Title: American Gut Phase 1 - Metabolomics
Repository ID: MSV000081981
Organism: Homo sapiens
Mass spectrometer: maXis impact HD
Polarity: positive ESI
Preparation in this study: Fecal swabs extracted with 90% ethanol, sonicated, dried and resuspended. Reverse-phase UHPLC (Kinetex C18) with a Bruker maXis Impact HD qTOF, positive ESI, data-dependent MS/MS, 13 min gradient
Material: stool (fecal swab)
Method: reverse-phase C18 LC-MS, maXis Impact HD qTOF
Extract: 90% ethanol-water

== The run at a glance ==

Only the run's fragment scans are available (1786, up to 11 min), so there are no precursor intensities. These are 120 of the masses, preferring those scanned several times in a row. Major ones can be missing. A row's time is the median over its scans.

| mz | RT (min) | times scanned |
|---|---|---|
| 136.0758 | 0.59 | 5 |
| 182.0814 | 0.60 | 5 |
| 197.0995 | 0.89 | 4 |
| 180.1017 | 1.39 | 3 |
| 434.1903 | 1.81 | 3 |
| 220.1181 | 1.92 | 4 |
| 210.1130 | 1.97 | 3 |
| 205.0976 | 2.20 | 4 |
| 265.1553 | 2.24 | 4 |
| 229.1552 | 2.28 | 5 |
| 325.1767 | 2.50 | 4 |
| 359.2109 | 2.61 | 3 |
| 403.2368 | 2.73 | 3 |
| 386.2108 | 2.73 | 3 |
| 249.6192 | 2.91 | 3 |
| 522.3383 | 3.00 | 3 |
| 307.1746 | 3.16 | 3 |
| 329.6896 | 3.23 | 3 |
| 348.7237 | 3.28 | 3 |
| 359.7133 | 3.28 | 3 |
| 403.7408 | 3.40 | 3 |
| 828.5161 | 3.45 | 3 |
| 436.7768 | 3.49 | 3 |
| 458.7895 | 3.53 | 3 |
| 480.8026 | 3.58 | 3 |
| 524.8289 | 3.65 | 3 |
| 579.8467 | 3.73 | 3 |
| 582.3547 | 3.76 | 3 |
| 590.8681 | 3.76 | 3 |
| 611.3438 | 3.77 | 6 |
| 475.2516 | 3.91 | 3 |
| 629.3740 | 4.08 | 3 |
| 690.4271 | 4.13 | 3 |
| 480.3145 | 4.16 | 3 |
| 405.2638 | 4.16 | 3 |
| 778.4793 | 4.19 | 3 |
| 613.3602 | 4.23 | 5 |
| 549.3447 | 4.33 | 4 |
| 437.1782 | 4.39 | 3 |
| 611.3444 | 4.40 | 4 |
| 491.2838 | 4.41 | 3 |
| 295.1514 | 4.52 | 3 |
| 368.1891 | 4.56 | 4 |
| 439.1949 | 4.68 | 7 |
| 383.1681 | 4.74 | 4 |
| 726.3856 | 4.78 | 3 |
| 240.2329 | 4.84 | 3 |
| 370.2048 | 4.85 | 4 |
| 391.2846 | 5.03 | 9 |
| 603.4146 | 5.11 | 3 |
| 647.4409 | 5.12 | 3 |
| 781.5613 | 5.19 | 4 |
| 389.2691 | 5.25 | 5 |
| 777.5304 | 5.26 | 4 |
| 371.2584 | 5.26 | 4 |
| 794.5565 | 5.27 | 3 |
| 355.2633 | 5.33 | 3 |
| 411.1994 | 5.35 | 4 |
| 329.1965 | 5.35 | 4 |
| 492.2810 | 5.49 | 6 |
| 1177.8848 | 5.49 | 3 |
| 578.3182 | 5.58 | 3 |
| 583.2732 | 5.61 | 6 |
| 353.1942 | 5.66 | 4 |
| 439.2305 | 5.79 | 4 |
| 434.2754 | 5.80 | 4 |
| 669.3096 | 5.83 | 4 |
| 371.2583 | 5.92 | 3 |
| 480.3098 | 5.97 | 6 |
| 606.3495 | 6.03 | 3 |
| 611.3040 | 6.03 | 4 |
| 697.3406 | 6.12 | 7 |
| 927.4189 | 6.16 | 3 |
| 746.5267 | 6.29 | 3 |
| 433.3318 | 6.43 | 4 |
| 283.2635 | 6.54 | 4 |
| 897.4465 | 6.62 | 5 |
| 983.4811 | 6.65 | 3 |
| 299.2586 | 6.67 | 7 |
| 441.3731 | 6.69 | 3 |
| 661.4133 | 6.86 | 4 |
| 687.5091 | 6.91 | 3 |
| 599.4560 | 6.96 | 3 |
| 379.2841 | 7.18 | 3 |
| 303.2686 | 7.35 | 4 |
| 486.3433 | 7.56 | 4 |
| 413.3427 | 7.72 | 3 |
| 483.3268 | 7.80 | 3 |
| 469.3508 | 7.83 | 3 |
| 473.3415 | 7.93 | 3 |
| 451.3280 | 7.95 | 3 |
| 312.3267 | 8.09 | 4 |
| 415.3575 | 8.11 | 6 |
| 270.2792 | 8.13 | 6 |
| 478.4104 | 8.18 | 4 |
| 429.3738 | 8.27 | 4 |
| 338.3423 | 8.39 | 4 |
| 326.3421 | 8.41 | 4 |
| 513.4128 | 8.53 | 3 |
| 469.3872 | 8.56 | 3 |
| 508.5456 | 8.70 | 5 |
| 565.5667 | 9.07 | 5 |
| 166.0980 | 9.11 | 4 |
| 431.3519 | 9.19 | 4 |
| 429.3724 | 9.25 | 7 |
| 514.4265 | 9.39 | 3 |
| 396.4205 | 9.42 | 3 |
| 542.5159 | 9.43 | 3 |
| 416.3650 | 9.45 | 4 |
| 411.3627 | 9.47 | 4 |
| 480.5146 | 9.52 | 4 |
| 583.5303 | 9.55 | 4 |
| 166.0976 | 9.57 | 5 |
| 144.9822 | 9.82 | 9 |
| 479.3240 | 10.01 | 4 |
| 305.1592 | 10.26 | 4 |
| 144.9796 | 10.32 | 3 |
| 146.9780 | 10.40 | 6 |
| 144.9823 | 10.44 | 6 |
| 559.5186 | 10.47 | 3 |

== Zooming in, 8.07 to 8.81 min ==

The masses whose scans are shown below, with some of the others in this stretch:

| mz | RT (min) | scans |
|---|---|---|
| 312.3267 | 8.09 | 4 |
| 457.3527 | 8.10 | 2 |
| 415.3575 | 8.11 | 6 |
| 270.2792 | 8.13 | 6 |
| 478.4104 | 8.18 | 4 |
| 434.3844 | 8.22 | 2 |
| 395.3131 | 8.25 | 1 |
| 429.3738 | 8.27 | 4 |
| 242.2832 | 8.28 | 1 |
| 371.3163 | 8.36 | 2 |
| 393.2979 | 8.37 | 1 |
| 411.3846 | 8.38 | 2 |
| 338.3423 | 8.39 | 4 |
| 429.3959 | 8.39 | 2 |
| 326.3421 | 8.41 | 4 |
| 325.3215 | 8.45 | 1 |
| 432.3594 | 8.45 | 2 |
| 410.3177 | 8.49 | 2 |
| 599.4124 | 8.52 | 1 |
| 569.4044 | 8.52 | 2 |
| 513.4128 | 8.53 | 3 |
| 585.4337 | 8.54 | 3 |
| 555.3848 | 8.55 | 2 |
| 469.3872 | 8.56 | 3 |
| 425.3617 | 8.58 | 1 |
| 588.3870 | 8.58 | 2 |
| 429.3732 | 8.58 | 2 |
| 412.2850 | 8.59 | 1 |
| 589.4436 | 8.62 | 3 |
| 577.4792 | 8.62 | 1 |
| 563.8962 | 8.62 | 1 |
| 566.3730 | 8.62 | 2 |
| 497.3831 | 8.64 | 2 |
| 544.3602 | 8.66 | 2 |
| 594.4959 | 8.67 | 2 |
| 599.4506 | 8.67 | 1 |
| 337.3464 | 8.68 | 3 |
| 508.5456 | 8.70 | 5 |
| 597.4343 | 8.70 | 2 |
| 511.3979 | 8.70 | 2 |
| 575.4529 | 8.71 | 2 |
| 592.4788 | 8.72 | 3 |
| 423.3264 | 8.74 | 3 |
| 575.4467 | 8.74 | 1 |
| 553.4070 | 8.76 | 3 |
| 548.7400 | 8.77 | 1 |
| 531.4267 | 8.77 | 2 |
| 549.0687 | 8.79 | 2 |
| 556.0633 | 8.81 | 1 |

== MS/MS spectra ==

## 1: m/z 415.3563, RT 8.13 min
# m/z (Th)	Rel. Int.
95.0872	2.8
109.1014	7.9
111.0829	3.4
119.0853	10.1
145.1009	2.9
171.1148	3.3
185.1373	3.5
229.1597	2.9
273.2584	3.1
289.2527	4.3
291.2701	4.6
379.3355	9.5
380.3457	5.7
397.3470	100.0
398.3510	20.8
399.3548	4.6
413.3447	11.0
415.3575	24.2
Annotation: Likely formula C28H46O2 ([M+H]+, ion C28H47O2+). Class: Steroids and steroid derivatives.
Structure candidates for C28H46O2 [M+H]+, most likely first:
0.24 C=C1C(=C(C)C=C2CCCC3(C)C2CCC3C(C)CCCC(C)C)CC(O)CC1O
0.08 C=C1C(=CC=C2CCCC3(C)C2CCC3C(C)CCCC(C)C)CC(O)C(C)C1O
0.06 CC(C)CCCC(C)C1CC(=O)C2(C)C3=CCC4CC(O)CCC4(C)C3CCC12C
0.05 C=C1C(=CC=C2CCCC3(C)C2CCC3C(C)CCCC(C)(C)O)CC(O)CC1C
0.05 C=C1CC(C)C(O)(O)CC1=CC=C1CCCC2(C)C1CCC2C(C)CCCC(C)C
0.52 something else
Peak assignments:
m/z 415.3575 precursor
m/z 397.3470 C28H45O+ loss of H2O
m/z 379.3355 C28H43+ loss of 2 H2O
m/z 291.2701 C20H35O+
m/z 289.2527 C20H33O+
m/z 119.0853 C9H11+
m/z 109.1014 C8H13+

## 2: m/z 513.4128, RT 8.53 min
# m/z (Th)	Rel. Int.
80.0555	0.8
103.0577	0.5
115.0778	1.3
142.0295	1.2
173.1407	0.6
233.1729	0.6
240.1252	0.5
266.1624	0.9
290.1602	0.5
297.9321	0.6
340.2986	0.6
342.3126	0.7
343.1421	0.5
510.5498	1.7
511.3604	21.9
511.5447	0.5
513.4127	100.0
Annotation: Ion formula probably C28H58NaO6+. This ion alone may not settle the call.

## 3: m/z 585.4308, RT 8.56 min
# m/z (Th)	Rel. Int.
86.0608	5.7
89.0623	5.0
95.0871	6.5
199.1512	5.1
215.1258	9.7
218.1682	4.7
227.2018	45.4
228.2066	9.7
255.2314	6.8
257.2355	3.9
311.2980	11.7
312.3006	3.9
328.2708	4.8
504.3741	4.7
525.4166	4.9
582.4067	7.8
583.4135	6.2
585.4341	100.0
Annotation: Ion formula probably C31H62NaO8+. This scan alone may not settle the call.
Peak assignments:
m/z 585.4341 precursor
m/z 255.2314 C16H31O2+
m/z 227.2018 C14H27O2+
m/z 218.1682 C15H22O+•
m/z 215.1258 C9H20NaO4+

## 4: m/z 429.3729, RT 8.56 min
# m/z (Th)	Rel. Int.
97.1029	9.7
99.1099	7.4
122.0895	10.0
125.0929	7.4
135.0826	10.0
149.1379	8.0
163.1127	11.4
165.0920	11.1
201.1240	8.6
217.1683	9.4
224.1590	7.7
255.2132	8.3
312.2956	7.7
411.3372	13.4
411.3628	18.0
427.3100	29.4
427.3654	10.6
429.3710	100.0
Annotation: Neutral losses: H2O to 411.3628. By mass alone: 163.1127 C11H15O+.

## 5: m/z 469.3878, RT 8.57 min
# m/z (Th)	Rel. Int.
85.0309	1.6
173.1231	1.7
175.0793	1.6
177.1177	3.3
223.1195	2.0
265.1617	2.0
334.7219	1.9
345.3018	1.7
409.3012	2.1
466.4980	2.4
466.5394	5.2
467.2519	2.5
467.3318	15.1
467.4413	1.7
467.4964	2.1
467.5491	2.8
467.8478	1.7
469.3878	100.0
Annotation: Ion formula probably C26H54NaO5+. This ion alone may not settle the call.

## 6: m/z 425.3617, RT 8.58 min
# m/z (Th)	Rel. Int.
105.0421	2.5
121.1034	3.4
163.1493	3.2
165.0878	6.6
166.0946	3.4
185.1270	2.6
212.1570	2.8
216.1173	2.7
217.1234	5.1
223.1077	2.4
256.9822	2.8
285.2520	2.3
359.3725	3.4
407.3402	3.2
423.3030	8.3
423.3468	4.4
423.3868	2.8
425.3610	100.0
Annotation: Ion formula probably C26H49O4+. This scan alone may not settle the call.

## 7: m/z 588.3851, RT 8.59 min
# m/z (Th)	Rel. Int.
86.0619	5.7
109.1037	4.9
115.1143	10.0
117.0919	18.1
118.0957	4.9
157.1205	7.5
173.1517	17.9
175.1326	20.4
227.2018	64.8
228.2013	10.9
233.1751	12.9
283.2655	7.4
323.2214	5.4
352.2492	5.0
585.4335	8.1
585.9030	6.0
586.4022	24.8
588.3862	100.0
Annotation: By mass alone: 117.0919 C6H13O2+.

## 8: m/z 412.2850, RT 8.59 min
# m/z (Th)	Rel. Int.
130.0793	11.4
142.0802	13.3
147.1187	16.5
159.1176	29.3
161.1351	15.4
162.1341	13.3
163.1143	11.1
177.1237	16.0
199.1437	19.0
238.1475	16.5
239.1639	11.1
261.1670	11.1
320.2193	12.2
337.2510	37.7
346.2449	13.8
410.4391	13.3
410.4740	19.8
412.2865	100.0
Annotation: Ion formula probably C26H38NO3+.

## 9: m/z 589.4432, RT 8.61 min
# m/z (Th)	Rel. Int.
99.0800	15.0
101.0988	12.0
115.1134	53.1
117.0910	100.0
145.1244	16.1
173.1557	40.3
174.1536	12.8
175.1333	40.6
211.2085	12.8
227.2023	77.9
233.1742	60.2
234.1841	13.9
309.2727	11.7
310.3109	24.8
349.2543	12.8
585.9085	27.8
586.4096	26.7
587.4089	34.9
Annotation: Ion formula probably C36H61O6+. This scan alone may not settle the call.

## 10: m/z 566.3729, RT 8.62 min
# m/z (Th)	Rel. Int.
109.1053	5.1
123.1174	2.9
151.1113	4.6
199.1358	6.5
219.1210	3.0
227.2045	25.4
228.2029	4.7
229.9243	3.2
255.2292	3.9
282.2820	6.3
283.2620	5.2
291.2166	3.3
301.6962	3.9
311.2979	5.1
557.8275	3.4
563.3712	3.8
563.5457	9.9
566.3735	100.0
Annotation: By mass alone: 123.1174 C9H15+.

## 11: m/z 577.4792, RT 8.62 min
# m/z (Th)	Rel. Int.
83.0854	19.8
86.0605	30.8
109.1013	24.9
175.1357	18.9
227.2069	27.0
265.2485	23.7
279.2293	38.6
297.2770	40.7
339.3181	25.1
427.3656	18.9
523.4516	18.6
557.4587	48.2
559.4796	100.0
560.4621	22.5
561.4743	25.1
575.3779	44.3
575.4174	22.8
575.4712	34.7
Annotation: Ion formula C36H65O5+; adduct and structure open. This scan alone may not settle the call. Some main peaks are unassigned, so the spectrum may be mixed.

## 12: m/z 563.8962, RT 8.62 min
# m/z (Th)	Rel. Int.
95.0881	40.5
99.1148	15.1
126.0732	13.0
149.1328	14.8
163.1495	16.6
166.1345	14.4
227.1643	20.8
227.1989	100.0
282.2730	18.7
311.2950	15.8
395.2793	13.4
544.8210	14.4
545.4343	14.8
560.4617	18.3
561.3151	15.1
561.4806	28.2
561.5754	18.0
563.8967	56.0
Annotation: By mass alone: 163.1495 C12H19+, 149.1328 C11H17+.

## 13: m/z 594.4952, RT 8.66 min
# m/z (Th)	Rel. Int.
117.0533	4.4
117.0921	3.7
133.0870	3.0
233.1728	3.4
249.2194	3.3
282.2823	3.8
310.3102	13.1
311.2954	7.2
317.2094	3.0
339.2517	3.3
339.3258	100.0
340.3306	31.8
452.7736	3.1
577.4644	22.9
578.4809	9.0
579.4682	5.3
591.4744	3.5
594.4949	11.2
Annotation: Likely formula C32H64O8 ([M+NH4]+, ion C32H68NO8+). Some main peaks are unassigned, so the spectrum may be mixed.

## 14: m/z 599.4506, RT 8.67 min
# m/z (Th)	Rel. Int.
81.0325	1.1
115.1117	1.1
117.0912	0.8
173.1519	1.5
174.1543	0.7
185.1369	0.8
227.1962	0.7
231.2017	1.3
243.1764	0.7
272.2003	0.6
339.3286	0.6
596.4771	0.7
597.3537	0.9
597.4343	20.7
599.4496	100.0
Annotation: Appears at about the same time as scan 13, and together they fit one molecule, C32H64O8, as [M+NH4]+ there and [M+Na]+ here. So this ion is probably C32H64NaO8+.

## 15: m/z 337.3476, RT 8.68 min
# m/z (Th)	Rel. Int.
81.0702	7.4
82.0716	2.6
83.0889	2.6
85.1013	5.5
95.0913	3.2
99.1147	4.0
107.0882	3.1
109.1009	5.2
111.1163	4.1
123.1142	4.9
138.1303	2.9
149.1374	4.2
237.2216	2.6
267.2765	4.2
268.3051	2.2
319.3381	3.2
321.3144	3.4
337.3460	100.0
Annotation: Ion formula probably C23H45O+. This scan alone may not settle the call.

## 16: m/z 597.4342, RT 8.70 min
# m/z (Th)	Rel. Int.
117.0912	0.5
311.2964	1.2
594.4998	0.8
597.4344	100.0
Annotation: Ion formula probably C32H62NaO8+. This ion alone may not settle the call.
Peak assignments:
m/z 597.4344 precursor
m/z 311.2964 C20H39O2+
m/z 117.0912 C6H13O2+

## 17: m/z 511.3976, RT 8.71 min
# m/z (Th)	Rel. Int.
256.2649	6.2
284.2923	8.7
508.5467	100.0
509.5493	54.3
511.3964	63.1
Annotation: Ion formula probably C28H56NaO6+. This scan alone may not settle the call. Some main peaks are unassigned, so the spectrum may be mixed.

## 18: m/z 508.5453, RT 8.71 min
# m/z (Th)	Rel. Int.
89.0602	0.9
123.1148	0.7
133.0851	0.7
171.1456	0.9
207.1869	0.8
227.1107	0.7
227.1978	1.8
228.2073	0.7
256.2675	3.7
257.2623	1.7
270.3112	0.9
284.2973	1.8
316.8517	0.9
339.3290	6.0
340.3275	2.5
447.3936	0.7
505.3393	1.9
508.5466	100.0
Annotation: Ion formula probably C34H70NO+. This scan alone may not settle the call.

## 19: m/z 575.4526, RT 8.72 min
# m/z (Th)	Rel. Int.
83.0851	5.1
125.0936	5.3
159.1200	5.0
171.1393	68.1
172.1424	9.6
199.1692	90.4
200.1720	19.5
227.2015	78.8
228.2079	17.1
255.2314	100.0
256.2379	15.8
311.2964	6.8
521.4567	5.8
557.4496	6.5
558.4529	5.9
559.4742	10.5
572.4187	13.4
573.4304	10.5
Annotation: Tentatively CCCCCCCCCCCC(=O)OCCOCCOCCOCCOCCOC(=O)CCCCCCCCC or a related isomer (C32H62O8, [M+H]+).
Peak assignments:
m/z 311.2964 C20H39O2+
m/z 255.2314 C16H31O2+
m/z 227.2015 C14H27O2+
m/z 199.1692 C12H23O2+
m/z 171.1393 C10H19O2+
m/z 83.0851 C6H11+

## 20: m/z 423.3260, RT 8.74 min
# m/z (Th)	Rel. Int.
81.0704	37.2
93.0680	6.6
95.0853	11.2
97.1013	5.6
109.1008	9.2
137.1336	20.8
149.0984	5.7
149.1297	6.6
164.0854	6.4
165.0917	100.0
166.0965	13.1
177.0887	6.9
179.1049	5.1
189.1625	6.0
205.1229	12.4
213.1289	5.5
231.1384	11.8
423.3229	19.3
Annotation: Ion formula probably C29H43O2+. Class: Prenol lipids.
Structure candidates, most likely first:
0.07 Vatiquinone, CC(C)=CCCC(C)=CCCC(C)=CCCC(C)(O)CCC1=C(C)C(=O)C(C)=C(C)C1=O as [M+H-H2O]+
0.06 CC(C=CC1C(C)CCCC1(C)C)=CC=CC1(C)CCc2c(C)c(O)c(C)c(C)c2O1 as [M+H]+
0.04 CC(C)=CCCC(C)=CCCC(C)=CC=CC1(C)CCc2c(C)c(O)c(C)c(C)c2O1 as [M+H]+ (in silico)
0.83 something else
Peak assignments:
m/z 423.3229 precursor
m/z 231.1384 C15H19O2+
m/z 213.1289 C15H17O+
m/z 205.1229 C13H17O2+
m/z 165.0917 C10H13O2+
m/z 137.1336 C10H17+
m/z 109.1008 C8H13+
m/z 97.1013 C7H13+
m/z 95.0853 C7H11+
m/z 81.0704 C6H9+

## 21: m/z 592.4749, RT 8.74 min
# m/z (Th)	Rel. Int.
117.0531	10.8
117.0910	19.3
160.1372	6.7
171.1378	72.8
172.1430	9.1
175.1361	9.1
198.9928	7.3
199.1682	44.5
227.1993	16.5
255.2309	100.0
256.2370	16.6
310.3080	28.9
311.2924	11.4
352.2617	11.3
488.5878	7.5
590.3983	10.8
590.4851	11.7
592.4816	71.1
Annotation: Elutes with scan 19, and the two masses fit one molecule, C32H62O8, as [M+H]+ there and [M+NH4]+ here. So this ion is probably C32H66NO8+.

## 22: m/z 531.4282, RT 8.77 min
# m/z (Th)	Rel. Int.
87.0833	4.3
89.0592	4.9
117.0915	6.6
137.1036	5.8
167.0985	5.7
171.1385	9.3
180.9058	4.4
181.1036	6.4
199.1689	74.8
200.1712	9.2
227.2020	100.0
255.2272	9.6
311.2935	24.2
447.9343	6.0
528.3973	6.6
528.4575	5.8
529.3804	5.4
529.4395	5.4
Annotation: Ion formula C30H59O7+; adduct and structure open. This scan alone may not settle the call.
Structure candidates for C30H58O7 [M+H]+, most likely first:
0.07 CCCCCCCCC(=O)OCC(C)OCC(C)OCC(C)OCC(C)OC(=O)CCCCCCCC
0.04 CC(C)CCCCCC(=O)OCC(C)OCC(C)OCC(C)OCC(C)OC(=O)CCCCCC(C)C
0.89 something else
Peak assignments:
m/z 227.2020 C14H27O2+
m/z 199.1689 C12H23O2+
m/z 171.1385 C10H19O2+
m/z 117.0915 C6H13O2+

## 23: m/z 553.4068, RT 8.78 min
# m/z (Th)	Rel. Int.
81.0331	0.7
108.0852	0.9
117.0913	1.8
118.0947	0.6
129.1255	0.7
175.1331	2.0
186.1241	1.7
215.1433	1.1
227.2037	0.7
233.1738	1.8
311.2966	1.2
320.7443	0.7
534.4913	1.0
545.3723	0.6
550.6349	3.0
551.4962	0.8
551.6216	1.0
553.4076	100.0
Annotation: Ion formula probably C30H58NaO7+. This scan alone may not settle the call.

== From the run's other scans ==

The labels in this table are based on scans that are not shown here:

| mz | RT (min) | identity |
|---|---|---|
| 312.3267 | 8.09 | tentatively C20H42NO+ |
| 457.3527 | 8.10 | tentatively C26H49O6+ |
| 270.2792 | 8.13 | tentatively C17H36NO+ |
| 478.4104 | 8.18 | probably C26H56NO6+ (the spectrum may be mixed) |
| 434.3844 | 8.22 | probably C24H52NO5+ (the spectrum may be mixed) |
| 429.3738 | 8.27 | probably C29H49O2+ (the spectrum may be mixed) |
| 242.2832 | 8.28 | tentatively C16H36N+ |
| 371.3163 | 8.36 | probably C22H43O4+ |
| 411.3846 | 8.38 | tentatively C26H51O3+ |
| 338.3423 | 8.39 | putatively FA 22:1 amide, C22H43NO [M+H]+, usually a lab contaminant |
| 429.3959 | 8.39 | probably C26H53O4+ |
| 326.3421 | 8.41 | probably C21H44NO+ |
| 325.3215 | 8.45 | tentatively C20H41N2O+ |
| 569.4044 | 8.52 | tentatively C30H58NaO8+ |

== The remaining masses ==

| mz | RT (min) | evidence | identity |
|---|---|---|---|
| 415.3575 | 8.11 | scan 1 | probably C28H46O2 [M+H]+ |
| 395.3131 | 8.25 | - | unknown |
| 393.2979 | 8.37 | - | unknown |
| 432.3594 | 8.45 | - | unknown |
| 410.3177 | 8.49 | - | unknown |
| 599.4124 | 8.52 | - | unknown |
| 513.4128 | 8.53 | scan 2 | tentatively C28H58NaO6+ |
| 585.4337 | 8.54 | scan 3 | tentatively C31H62NaO8+ |
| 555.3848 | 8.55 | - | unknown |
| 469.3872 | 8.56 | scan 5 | tentatively C26H54NaO5+ |
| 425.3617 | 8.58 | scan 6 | tentatively C26H49O4+ |
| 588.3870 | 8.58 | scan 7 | unknown |
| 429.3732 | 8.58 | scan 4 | unknown |
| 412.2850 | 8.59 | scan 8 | tentatively C26H38NO3+ |
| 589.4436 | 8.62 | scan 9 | tentatively C36H61O6+ |
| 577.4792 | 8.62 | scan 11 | probably C36H65O5+ (the spectrum may be mixed) |
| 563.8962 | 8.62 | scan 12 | unknown |
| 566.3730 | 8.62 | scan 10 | unknown |
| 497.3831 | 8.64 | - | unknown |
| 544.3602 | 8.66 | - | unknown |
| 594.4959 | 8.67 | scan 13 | probably C32H64O8 [M+NH4]+ (the spectrum may be mixed) |
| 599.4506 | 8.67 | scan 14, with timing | probably [M+Na]+ of the molecule that gives 594.4959 (C32H64O8) |
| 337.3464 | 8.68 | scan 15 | tentatively C23H45O+ |
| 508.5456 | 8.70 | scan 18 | tentatively C34H70NO+ |
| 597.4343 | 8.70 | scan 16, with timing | probably [M+Na]+ of the molecule that gives 575.4529 (C32H62O8), usually a lab contaminant |
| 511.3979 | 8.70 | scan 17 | tentatively C28H56NaO6+ (the spectrum may be mixed) |
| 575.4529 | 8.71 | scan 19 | tentatively CCCCCCCCCCCC(=O)OCCOCCOCCOCCOCCOC(=O)CCCCCCCCC or an isomer, C32H62O8 [M+H]+, usually a lab contaminant |
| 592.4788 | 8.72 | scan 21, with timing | probably [M+NH4]+ of the molecule that gives 575.4529 (C32H62O8), usually a lab contaminant |
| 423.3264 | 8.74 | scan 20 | tentatively C29H43O2+ |
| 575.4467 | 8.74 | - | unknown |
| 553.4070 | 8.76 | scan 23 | tentatively C30H58NaO7+ |
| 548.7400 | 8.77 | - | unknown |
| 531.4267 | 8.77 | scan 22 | probably C30H59O7+ |
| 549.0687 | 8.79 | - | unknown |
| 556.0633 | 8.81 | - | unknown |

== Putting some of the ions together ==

- At 8.67 min, 2 masses probably come from one molecule, C32H64O8: 594.4959 [M+NH4]+ and 599.4506 [M+Na]+.
- At 8.71 min, 3 masses probably come from one molecule, tentatively CCCCCCCCCCCC(=O)OCCOCCOCCOCCOCCOC(=O)CCCCCCCCC or an isomer (C32H62O8), usually a lab contaminant: 575.4529 [M+H]+, 597.4343 [M+Na]+ and 592.4788 [M+NH4]+.